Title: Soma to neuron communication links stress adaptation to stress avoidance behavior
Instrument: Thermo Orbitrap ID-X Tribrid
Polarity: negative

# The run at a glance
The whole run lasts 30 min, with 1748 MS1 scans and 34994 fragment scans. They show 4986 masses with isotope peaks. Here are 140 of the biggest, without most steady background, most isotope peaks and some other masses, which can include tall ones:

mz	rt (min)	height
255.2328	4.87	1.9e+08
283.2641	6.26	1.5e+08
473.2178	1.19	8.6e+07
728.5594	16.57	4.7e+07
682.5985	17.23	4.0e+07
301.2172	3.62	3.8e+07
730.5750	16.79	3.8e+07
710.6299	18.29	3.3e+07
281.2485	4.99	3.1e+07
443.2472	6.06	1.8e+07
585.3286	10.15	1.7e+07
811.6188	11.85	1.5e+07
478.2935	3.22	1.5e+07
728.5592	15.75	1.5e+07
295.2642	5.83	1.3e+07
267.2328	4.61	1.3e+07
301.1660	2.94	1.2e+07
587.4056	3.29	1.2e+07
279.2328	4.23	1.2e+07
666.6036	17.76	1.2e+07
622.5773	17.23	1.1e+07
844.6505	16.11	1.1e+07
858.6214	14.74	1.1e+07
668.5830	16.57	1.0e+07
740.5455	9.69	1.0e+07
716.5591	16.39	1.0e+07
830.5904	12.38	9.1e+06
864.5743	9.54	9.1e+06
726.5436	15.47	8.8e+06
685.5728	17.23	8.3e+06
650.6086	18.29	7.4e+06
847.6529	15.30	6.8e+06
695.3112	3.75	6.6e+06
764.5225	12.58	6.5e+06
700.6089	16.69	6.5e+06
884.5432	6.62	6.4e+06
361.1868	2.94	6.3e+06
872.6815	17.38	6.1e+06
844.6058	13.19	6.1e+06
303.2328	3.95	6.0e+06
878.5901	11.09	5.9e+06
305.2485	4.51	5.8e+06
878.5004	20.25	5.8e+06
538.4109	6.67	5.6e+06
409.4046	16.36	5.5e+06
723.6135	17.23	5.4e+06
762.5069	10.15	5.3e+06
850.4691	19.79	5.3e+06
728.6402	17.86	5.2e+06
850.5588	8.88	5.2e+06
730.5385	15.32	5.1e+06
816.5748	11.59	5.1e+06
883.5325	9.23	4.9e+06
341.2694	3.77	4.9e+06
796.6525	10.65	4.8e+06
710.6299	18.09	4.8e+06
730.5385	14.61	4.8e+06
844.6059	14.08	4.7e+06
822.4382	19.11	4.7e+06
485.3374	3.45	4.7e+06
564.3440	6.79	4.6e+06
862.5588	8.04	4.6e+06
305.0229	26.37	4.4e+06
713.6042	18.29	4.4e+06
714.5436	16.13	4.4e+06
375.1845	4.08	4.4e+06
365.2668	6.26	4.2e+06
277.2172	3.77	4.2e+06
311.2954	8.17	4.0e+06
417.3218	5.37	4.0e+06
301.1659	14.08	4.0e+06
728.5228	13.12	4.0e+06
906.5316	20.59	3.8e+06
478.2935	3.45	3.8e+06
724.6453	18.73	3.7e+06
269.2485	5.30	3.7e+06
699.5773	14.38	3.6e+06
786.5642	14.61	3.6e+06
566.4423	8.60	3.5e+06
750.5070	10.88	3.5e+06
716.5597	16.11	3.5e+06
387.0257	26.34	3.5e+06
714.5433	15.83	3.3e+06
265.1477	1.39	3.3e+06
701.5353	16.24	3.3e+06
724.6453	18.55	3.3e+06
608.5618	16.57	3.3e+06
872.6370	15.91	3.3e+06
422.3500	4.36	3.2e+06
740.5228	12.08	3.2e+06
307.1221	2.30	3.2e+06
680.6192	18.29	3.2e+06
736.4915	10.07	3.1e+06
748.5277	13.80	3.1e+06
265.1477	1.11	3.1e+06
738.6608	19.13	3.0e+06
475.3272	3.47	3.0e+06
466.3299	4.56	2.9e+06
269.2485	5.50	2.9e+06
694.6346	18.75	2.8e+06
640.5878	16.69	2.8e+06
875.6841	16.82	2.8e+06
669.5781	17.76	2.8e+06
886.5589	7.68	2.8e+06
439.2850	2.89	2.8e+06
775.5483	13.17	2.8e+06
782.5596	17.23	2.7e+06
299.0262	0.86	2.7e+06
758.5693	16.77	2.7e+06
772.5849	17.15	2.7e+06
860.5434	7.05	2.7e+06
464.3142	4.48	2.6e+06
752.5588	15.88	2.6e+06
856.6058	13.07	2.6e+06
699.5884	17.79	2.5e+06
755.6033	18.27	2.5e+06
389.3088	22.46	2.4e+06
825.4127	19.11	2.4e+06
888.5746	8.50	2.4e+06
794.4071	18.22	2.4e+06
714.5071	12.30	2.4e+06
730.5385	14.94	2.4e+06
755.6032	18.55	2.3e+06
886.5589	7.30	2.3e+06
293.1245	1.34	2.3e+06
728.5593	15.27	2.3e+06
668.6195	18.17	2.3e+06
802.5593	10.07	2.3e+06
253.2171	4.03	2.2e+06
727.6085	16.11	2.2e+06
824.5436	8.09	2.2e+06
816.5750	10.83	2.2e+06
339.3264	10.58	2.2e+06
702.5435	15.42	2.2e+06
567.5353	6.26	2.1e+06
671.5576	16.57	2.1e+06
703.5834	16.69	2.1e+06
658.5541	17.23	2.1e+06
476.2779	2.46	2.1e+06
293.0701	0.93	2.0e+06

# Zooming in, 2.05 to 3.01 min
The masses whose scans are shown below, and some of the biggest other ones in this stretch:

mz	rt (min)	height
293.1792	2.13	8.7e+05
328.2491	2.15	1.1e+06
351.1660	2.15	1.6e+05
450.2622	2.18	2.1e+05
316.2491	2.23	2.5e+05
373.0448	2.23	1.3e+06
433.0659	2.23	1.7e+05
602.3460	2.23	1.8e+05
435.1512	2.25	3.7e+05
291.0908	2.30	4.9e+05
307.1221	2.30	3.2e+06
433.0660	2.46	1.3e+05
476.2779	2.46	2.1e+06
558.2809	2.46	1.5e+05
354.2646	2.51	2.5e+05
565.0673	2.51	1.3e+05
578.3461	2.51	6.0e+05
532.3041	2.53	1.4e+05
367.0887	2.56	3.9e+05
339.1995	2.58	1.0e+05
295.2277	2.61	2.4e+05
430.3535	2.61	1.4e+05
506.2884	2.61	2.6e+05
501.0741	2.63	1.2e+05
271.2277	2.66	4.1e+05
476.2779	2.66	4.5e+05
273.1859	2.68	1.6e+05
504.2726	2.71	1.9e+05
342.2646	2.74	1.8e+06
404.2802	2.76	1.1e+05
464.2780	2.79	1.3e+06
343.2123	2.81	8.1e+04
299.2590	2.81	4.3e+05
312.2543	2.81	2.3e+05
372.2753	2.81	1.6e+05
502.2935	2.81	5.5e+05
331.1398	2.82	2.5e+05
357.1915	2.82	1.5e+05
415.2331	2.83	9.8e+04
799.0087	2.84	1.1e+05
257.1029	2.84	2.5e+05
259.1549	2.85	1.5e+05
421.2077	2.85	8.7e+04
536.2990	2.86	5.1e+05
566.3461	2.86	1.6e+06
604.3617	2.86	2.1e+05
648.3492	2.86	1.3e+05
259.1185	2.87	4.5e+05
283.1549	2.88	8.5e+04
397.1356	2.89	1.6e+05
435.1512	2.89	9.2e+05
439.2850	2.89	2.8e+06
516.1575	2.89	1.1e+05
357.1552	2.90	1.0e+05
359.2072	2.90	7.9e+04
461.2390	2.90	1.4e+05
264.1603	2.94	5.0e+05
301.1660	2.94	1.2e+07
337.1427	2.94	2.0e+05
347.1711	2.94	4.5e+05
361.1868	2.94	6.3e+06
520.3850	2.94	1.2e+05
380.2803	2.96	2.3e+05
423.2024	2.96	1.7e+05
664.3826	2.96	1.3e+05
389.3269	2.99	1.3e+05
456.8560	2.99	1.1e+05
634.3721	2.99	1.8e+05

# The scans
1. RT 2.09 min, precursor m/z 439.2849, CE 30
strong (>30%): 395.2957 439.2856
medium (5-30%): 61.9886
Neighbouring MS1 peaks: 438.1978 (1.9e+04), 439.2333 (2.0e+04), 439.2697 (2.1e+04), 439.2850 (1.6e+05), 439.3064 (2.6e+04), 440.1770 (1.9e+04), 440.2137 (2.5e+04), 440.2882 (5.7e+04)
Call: Ion formula probably C28H39O4-. This scan alone may not settle the call.
Fragment ions: 439.2856 precursor | 395.2957 C27H39O2- (loss of CO2)

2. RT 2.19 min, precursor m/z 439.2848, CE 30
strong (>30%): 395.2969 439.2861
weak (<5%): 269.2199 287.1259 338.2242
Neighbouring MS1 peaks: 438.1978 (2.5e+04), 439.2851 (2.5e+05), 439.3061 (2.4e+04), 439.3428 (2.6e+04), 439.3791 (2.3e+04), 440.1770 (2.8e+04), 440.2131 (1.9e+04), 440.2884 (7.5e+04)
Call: Ion C28H39O4-, likely [M-H]- of C28H40O4; structure open.

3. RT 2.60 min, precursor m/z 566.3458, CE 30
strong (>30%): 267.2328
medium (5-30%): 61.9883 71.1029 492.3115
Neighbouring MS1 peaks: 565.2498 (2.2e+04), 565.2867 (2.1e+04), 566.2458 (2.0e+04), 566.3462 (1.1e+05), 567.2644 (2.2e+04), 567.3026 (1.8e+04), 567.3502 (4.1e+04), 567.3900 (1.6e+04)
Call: Ion formula C27H53NO9P-; adduct and structure open. Likely class: Glycerophospholipids.
Fragment ions: 267.2328 C17H31O2-

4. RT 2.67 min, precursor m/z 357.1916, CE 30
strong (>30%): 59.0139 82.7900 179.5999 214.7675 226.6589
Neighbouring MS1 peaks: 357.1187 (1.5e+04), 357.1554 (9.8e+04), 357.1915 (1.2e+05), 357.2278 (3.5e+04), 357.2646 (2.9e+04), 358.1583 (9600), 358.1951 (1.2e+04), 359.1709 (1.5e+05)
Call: Ion formula C18H29O7-; adduct and structure open. This scan alone may not settle the call. Much of the strong signal is not assigned to this ion. The spectrum may be mixed.

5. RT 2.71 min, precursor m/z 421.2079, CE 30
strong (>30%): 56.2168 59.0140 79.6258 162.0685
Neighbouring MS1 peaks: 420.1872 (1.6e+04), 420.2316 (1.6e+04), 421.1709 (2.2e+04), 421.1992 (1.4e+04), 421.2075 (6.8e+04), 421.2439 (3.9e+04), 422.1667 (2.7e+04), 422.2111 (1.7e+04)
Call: Ion formula probably C19H33O10-. This scan alone may not settle the call. The spectrum may be mixed.
Fragment ions: 162.0685 C10H10O2-• | 59.0140 C2H3O2-

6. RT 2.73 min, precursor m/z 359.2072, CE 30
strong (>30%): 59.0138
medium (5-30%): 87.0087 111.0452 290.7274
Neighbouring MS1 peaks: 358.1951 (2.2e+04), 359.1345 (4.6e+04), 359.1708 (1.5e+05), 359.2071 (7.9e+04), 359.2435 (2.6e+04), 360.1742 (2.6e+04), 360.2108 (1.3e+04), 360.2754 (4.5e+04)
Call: Ion formula C18H31O7-; adduct and structure open.
Fragment ions: 111.0452 C6H7O2- | 87.0087 C3H3O3- | 59.0138 C2H3O2-

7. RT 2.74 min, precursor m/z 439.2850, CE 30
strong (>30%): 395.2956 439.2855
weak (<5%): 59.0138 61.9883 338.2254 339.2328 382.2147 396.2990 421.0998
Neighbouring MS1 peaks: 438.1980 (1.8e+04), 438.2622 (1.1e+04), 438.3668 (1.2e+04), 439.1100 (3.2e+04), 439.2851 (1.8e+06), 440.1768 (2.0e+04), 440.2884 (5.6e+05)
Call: Ion C28H39O4-, likely [M-H]- of C28H40O4; structure open.
Fragment ions: 439.2855 precursor | 395.2956 C27H39O2- (loss of CO2) | 382.2147 C24H30O4-• | 339.2328 C23H31O2- (loss of C5H8O2) | 338.2254 C23H30O2-•

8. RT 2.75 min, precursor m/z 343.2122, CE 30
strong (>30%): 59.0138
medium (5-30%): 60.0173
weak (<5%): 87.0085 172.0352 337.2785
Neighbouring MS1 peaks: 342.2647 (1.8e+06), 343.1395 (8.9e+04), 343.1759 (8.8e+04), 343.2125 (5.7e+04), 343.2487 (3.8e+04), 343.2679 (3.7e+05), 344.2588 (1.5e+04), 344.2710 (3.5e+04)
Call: Ion formula C18H31O6-; adduct and structure open.
Fragment ions: 87.0085 C3H3O3- | 59.0138 C2H3O2-

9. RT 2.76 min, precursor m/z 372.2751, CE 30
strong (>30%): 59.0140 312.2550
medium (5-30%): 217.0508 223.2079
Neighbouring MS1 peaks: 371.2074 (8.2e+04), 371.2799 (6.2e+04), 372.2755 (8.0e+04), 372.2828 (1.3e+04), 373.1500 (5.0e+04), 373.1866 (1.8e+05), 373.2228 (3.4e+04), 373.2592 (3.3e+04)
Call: Ion formula C20H38NO5-; adduct and structure open.
Fragment ions: 312.2550 C18H34NO3- (loss of C2H4O2) | 59.0140 C2H3O2-

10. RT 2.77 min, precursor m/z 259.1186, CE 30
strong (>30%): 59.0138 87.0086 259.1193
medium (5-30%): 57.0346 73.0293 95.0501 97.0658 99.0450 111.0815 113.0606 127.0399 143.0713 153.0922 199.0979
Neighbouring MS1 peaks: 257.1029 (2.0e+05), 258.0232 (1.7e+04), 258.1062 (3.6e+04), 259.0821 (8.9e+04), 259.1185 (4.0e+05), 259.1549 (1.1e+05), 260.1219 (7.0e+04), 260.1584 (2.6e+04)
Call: Ion formula C12H19O6-; adduct and structure open.
Fragment ions: 259.1193 precursor | 199.0979 C10H15O4- (loss of C2H4O2) | 153.0922 C9H13O2- (loss of C3H6O4) | 143.0713 C7H11O3- (loss of C5H8O3) | 127.0399 C6H7O3- (loss of C6H12O3) | 113.0606 C6H9O2- (loss of C6H10O4) | 111.0815 C7H11O- (loss of C5H8O5) | 99.0450 C5H7O2- (loss of C7H12O4) | 97.0658 C6H9O- (loss of C6H10O5) | 95.0501 C6H7O- (loss of C6H12O5) | 87.0086 C3H3O3- (loss of C9H16O3) | 73.0293 C3H5O2- (loss of C9H14O4) | 59.0138 C2H3O2- | 57.0346 C3H5O-

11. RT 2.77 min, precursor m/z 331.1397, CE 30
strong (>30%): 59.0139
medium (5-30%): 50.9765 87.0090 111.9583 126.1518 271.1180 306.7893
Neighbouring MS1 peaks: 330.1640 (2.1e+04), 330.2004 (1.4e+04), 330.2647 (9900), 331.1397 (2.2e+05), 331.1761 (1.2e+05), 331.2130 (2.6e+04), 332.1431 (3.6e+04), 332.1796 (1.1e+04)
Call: Ion formula C15H23O8-; adduct and structure open.
Fragment ions: 271.1180 C13H19O6- (loss of C2H4O2) | 87.0090 C3H3O3- | 59.0139 C2H3O2-

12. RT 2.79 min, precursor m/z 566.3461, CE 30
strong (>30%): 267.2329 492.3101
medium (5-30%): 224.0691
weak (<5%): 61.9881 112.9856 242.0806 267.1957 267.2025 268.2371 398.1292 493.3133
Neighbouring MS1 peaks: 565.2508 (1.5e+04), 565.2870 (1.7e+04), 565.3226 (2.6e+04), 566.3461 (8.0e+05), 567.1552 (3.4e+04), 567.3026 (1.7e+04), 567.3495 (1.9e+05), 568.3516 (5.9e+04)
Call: Ion formula C27H53NO9P-; adduct and structure open. Likely class: Glycerophospholipids.
Fragment ions: 492.3101 C24H47NO7P- (loss of C3H6O2) | 267.2329 C17H31O2- | 224.0691 C7H15NO5P-

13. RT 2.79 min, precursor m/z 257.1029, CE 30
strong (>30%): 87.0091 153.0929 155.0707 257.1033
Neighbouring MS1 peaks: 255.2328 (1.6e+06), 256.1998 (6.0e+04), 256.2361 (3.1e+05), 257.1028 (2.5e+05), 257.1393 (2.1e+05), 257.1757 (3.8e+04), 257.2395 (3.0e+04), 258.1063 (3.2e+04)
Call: Ion formula C12H17O6-; adduct and structure open.
Fragment ions: 257.1033 precursor | 155.0707 C8H11O3- (loss of C4H6O3) | 153.0929 C9H13O2- (loss of C3H4O4) | 87.0091 C3H3O3- (loss of C9H14O3)

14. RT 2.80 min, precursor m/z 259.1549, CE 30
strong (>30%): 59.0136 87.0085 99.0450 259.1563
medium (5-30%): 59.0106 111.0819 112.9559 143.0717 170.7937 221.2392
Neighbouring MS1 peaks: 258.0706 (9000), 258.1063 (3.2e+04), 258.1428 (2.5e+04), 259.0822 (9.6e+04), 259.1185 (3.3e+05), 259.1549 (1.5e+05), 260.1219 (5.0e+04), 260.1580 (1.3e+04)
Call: Ion formula C13H23O5-; adduct and structure open.
Fragment ions: 259.1563 precursor | 143.0717 C7H11O3- (loss of C6H12O2) | 111.0819 C7H11O- (loss of C6H12O4) | 99.0450 C5H7O2- (loss of C8H16O3) | 87.0085 C3H3O3- (loss of C10H20O2) | 59.0136 C2H3O2-

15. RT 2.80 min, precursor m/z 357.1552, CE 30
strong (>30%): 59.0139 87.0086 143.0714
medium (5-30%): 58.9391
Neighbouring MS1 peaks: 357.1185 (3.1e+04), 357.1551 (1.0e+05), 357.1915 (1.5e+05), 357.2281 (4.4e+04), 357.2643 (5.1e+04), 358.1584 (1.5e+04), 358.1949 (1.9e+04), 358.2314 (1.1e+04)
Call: Ion formula C17H25O8-; adduct and structure open.
Fragment ions: 143.0714 C7H11O3- | 87.0086 C3H3O3- | 59.0139 C2H3O2-

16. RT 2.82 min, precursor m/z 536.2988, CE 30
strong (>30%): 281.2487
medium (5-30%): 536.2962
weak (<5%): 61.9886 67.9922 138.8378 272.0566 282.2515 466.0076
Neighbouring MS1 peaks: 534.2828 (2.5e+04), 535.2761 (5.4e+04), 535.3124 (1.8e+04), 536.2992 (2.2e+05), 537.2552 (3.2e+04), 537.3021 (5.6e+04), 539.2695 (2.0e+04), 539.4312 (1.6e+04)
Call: Ion formula probably C25H47NO9P-.
Fragment ions: 536.2962 precursor | 281.2487 C18H33O2-

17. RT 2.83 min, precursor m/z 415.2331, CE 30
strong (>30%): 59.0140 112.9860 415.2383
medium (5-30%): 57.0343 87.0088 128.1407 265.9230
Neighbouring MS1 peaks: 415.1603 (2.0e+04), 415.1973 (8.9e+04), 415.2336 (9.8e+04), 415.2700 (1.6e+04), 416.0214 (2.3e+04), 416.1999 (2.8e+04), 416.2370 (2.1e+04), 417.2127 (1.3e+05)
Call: Ion formula C21H35O8-; adduct and structure open.
Fragment ions: 415.2383 precursor | 87.0088 C3H3O3- | 59.0140 C2H3O2- | 57.0343 C3H5O-

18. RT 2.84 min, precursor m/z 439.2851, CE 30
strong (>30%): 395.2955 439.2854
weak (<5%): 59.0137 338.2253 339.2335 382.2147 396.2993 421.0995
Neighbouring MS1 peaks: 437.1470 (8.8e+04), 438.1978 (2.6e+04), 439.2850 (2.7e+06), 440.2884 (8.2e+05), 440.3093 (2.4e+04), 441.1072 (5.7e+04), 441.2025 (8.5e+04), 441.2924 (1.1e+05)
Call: Ion C28H39O4-, likely [M-H]- of C28H40O4; structure open.
Fragment ions: 439.2854 precursor | 395.2955 C27H39O2- (loss of CO2) | 382.2147 C24H30O4-• | 339.2335 C23H31O2- (loss of C5H8O2) | 338.2253 C23H30O2-•

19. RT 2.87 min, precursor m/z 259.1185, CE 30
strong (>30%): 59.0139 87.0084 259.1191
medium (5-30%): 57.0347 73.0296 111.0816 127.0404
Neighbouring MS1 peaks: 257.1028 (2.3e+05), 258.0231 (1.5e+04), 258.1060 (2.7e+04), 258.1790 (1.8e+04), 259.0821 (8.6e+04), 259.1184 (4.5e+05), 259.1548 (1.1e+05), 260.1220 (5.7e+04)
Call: Ion formula C12H19O6-; adduct and structure open.
Fragment ions: 259.1191 precursor | 127.0404 C6H7O3- (loss of C6H12O3) | 111.0816 C7H11O- (loss of C5H8O5) | 87.0084 C3H3O3- (loss of C9H16O3) | 73.0296 C3H5O2- (loss of C9H14O4) | 59.0139 C2H3O2- | 57.0347 C3H5O-

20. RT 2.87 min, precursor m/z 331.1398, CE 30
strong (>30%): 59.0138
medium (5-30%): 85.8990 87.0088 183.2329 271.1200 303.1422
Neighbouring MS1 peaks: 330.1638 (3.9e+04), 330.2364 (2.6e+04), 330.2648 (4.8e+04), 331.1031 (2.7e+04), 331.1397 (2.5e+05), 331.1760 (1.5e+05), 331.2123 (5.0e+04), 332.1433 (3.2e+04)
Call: Ion formula C15H23O8-; adduct and structure open.
Fragment ions: 87.0088 C3H3O3- | 59.0138 C2H3O2-

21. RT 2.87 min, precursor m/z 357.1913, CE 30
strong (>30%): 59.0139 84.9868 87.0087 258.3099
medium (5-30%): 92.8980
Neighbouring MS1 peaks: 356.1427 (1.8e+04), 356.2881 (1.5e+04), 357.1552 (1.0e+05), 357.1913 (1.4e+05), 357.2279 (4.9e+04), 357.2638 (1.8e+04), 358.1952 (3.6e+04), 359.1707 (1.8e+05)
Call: Ion formula C18H29O7-; adduct and structure open.
Fragment ions: 87.0087 C3H3O3- | 59.0139 C2H3O2-

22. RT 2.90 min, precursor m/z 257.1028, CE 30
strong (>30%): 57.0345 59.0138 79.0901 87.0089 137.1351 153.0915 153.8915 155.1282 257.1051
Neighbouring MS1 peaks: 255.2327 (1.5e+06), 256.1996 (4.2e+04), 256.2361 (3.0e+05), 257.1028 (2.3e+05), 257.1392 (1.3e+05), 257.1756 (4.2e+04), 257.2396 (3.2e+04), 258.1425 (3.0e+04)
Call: Ion formula C12H17O6-; adduct and structure open.
Fragment ions: 257.1051 precursor | 153.0915 C9H13O2- (loss of C3H4O4) | 87.0089 C3H3O3- (loss of C9H14O3) | 59.0138 C2H3O2- (loss of C10H14O4) | 57.0345 C3H5O-

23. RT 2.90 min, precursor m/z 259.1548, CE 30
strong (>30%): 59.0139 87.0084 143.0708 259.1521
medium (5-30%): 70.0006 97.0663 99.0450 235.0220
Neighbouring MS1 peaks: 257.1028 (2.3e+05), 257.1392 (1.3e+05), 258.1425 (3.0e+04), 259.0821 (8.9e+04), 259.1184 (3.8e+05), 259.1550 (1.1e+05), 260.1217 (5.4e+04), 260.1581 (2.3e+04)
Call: Ion formula C13H23O5-; adduct and structure open.
Fragment ions: 259.1521 precursor | 143.0708 C7H11O3- (loss of C6H12O2) | 99.0450 C5H7O2- (loss of C8H16O3) | 97.0663 C6H9O- (loss of C7H14O4) | 87.0084 C3H3O3- (loss of C10H20O2) | 59.0139 C2H3O2-

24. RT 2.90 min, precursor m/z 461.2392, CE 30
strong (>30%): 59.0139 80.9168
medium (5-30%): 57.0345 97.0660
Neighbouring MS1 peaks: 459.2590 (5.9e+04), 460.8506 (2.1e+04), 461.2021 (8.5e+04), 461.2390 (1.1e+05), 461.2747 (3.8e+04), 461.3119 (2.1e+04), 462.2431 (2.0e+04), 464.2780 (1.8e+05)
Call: Ion formula C22H37O10-; adduct and structure open.
Fragment ions: 97.0660 C6H9O- | 59.0139 C2H3O2- | 57.0345 C3H5O-

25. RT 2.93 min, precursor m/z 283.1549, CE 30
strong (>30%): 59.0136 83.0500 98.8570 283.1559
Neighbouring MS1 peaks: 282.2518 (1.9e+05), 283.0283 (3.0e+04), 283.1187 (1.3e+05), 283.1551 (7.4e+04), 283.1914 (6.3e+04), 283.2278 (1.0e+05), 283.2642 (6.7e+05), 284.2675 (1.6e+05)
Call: Ion formula C15H23O5-; adduct and structure open.
Fragment ions: 283.1559 precursor | 83.0500 C5H7O- | 59.0136 C2H3O2-

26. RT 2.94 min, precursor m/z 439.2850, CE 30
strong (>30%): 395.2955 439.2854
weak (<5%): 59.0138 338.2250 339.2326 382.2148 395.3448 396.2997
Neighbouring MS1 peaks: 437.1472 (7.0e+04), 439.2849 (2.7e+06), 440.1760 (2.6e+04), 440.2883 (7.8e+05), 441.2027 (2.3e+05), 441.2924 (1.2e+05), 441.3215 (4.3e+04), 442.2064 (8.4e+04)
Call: Ion formula C28H39O4-; adduct and structure open.
Fragment ions: 439.2854 precursor | 395.2955 C27H39O2- (loss of CO2) | 382.2148 C24H30O4-• | 339.2326 C23H31O2- (loss of C5H8O2) | 338.2250 C23H30O2-•

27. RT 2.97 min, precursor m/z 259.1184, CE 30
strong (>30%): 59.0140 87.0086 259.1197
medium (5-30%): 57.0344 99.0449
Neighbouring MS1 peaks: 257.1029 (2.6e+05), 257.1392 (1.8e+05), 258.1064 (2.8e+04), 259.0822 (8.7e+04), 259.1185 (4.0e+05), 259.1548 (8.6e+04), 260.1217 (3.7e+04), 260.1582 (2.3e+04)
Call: Ion formula C12H19O6-; adduct and structure open.
Fragment ions: 259.1197 precursor | 99.0449 C5H7O2- (loss of C7H12O4) | 87.0086 C3H3O3- (loss of C9H16O3) | 59.0140 C2H3O2- | 57.0344 C3H5O-

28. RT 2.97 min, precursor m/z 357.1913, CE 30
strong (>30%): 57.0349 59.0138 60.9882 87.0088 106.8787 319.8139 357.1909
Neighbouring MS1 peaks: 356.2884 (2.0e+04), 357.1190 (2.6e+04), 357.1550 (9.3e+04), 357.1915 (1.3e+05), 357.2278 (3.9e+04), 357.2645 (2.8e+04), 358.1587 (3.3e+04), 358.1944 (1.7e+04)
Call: Ion formula C18H29O7-; adduct and structure open.
Fragment ions: 357.1909 precursor | 87.0088 C3H3O3- | 59.0138 C2H3O2- | 57.0349 C3H5O-

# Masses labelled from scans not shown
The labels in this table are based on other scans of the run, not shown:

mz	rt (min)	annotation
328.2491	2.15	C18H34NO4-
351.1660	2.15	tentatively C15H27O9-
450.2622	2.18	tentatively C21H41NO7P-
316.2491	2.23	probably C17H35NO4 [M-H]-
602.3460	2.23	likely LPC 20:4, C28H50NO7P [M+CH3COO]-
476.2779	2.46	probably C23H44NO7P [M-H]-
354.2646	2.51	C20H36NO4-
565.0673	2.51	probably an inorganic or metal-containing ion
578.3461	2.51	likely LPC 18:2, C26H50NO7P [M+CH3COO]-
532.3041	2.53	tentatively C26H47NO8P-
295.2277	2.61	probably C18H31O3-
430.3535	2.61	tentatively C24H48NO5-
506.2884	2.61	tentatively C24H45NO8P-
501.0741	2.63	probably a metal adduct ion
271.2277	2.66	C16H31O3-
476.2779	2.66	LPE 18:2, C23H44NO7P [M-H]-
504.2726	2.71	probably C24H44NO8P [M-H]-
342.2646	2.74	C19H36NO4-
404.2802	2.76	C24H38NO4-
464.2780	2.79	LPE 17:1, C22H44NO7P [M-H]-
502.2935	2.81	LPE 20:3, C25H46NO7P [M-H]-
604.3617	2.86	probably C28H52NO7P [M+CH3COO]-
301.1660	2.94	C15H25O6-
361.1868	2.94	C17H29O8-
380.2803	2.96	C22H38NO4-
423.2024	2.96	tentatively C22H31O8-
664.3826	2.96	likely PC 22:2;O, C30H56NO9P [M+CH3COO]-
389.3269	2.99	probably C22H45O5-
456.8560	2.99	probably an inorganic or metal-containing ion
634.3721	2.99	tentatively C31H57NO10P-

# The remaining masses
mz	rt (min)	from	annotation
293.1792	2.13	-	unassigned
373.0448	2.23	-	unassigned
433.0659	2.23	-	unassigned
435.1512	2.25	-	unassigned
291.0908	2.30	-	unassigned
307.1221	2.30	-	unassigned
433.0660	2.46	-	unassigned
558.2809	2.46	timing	probably [M-H+CH3COONa]- of the molecule that gives 476.2779 (C23H44NO7P)
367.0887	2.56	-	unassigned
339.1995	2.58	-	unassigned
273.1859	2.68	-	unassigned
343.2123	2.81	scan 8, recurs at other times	C18H31O6- (perhaps background, or a peak's tail)
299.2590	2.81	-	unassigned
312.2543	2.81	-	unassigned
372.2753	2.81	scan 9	C20H38NO5-
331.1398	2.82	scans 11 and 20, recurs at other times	C15H23O8- (perhaps background, or a peak's tail)
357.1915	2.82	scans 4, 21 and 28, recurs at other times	probably C18H29O7- (the spectrum may be mixed) (perhaps background, or a peak's tail)
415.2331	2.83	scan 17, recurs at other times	C21H35O8- (perhaps background, or a peak's tail)
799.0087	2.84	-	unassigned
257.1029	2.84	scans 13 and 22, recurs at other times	C12H17O6- (perhaps background, or a peak's tail)
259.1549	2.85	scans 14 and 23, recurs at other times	C13H23O5- (perhaps background, or a peak's tail)
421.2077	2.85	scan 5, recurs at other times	tentatively C19H33O10- (the spectrum may be mixed) (perhaps background, or a peak's tail)
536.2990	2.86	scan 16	tentatively C25H47NO9P-
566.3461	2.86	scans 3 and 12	C27H53NO9P-
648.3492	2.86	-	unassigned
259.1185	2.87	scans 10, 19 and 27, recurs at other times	C12H19O6- (perhaps background, or a peak's tail)
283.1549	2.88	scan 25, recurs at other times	C15H23O5- (perhaps background, or a peak's tail)
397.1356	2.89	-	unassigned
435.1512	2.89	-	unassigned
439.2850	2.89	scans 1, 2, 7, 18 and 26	probably C28H40O4 [M-H]-
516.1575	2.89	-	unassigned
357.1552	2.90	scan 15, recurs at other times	C17H25O8- (perhaps background, or a peak's tail)
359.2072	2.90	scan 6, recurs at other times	C18H31O7- (perhaps background, or a peak's tail)
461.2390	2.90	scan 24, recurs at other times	C22H37O10- (perhaps background, or a peak's tail)
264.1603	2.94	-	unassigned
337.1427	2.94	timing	probably [M+Cl]- of the molecule that gives 301.1660 (C15H26O6)
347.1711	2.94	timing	probably [M+HCOO]- of the molecule that gives 301.1660 (C15H26O6)
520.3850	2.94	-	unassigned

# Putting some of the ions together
- At 2.46 min, 2 masses probably come from one molecule, C23H44NO7P: 476.2779 [M-H]- and 558.2809 [M-H+CH3COONa]-.
- At 2.94 min, 3 masses probably come from one molecule, C15H26O6: 301.1660 [M-H]-, 347.1711 [M+HCOO]- and 337.1427 [M+Cl]-.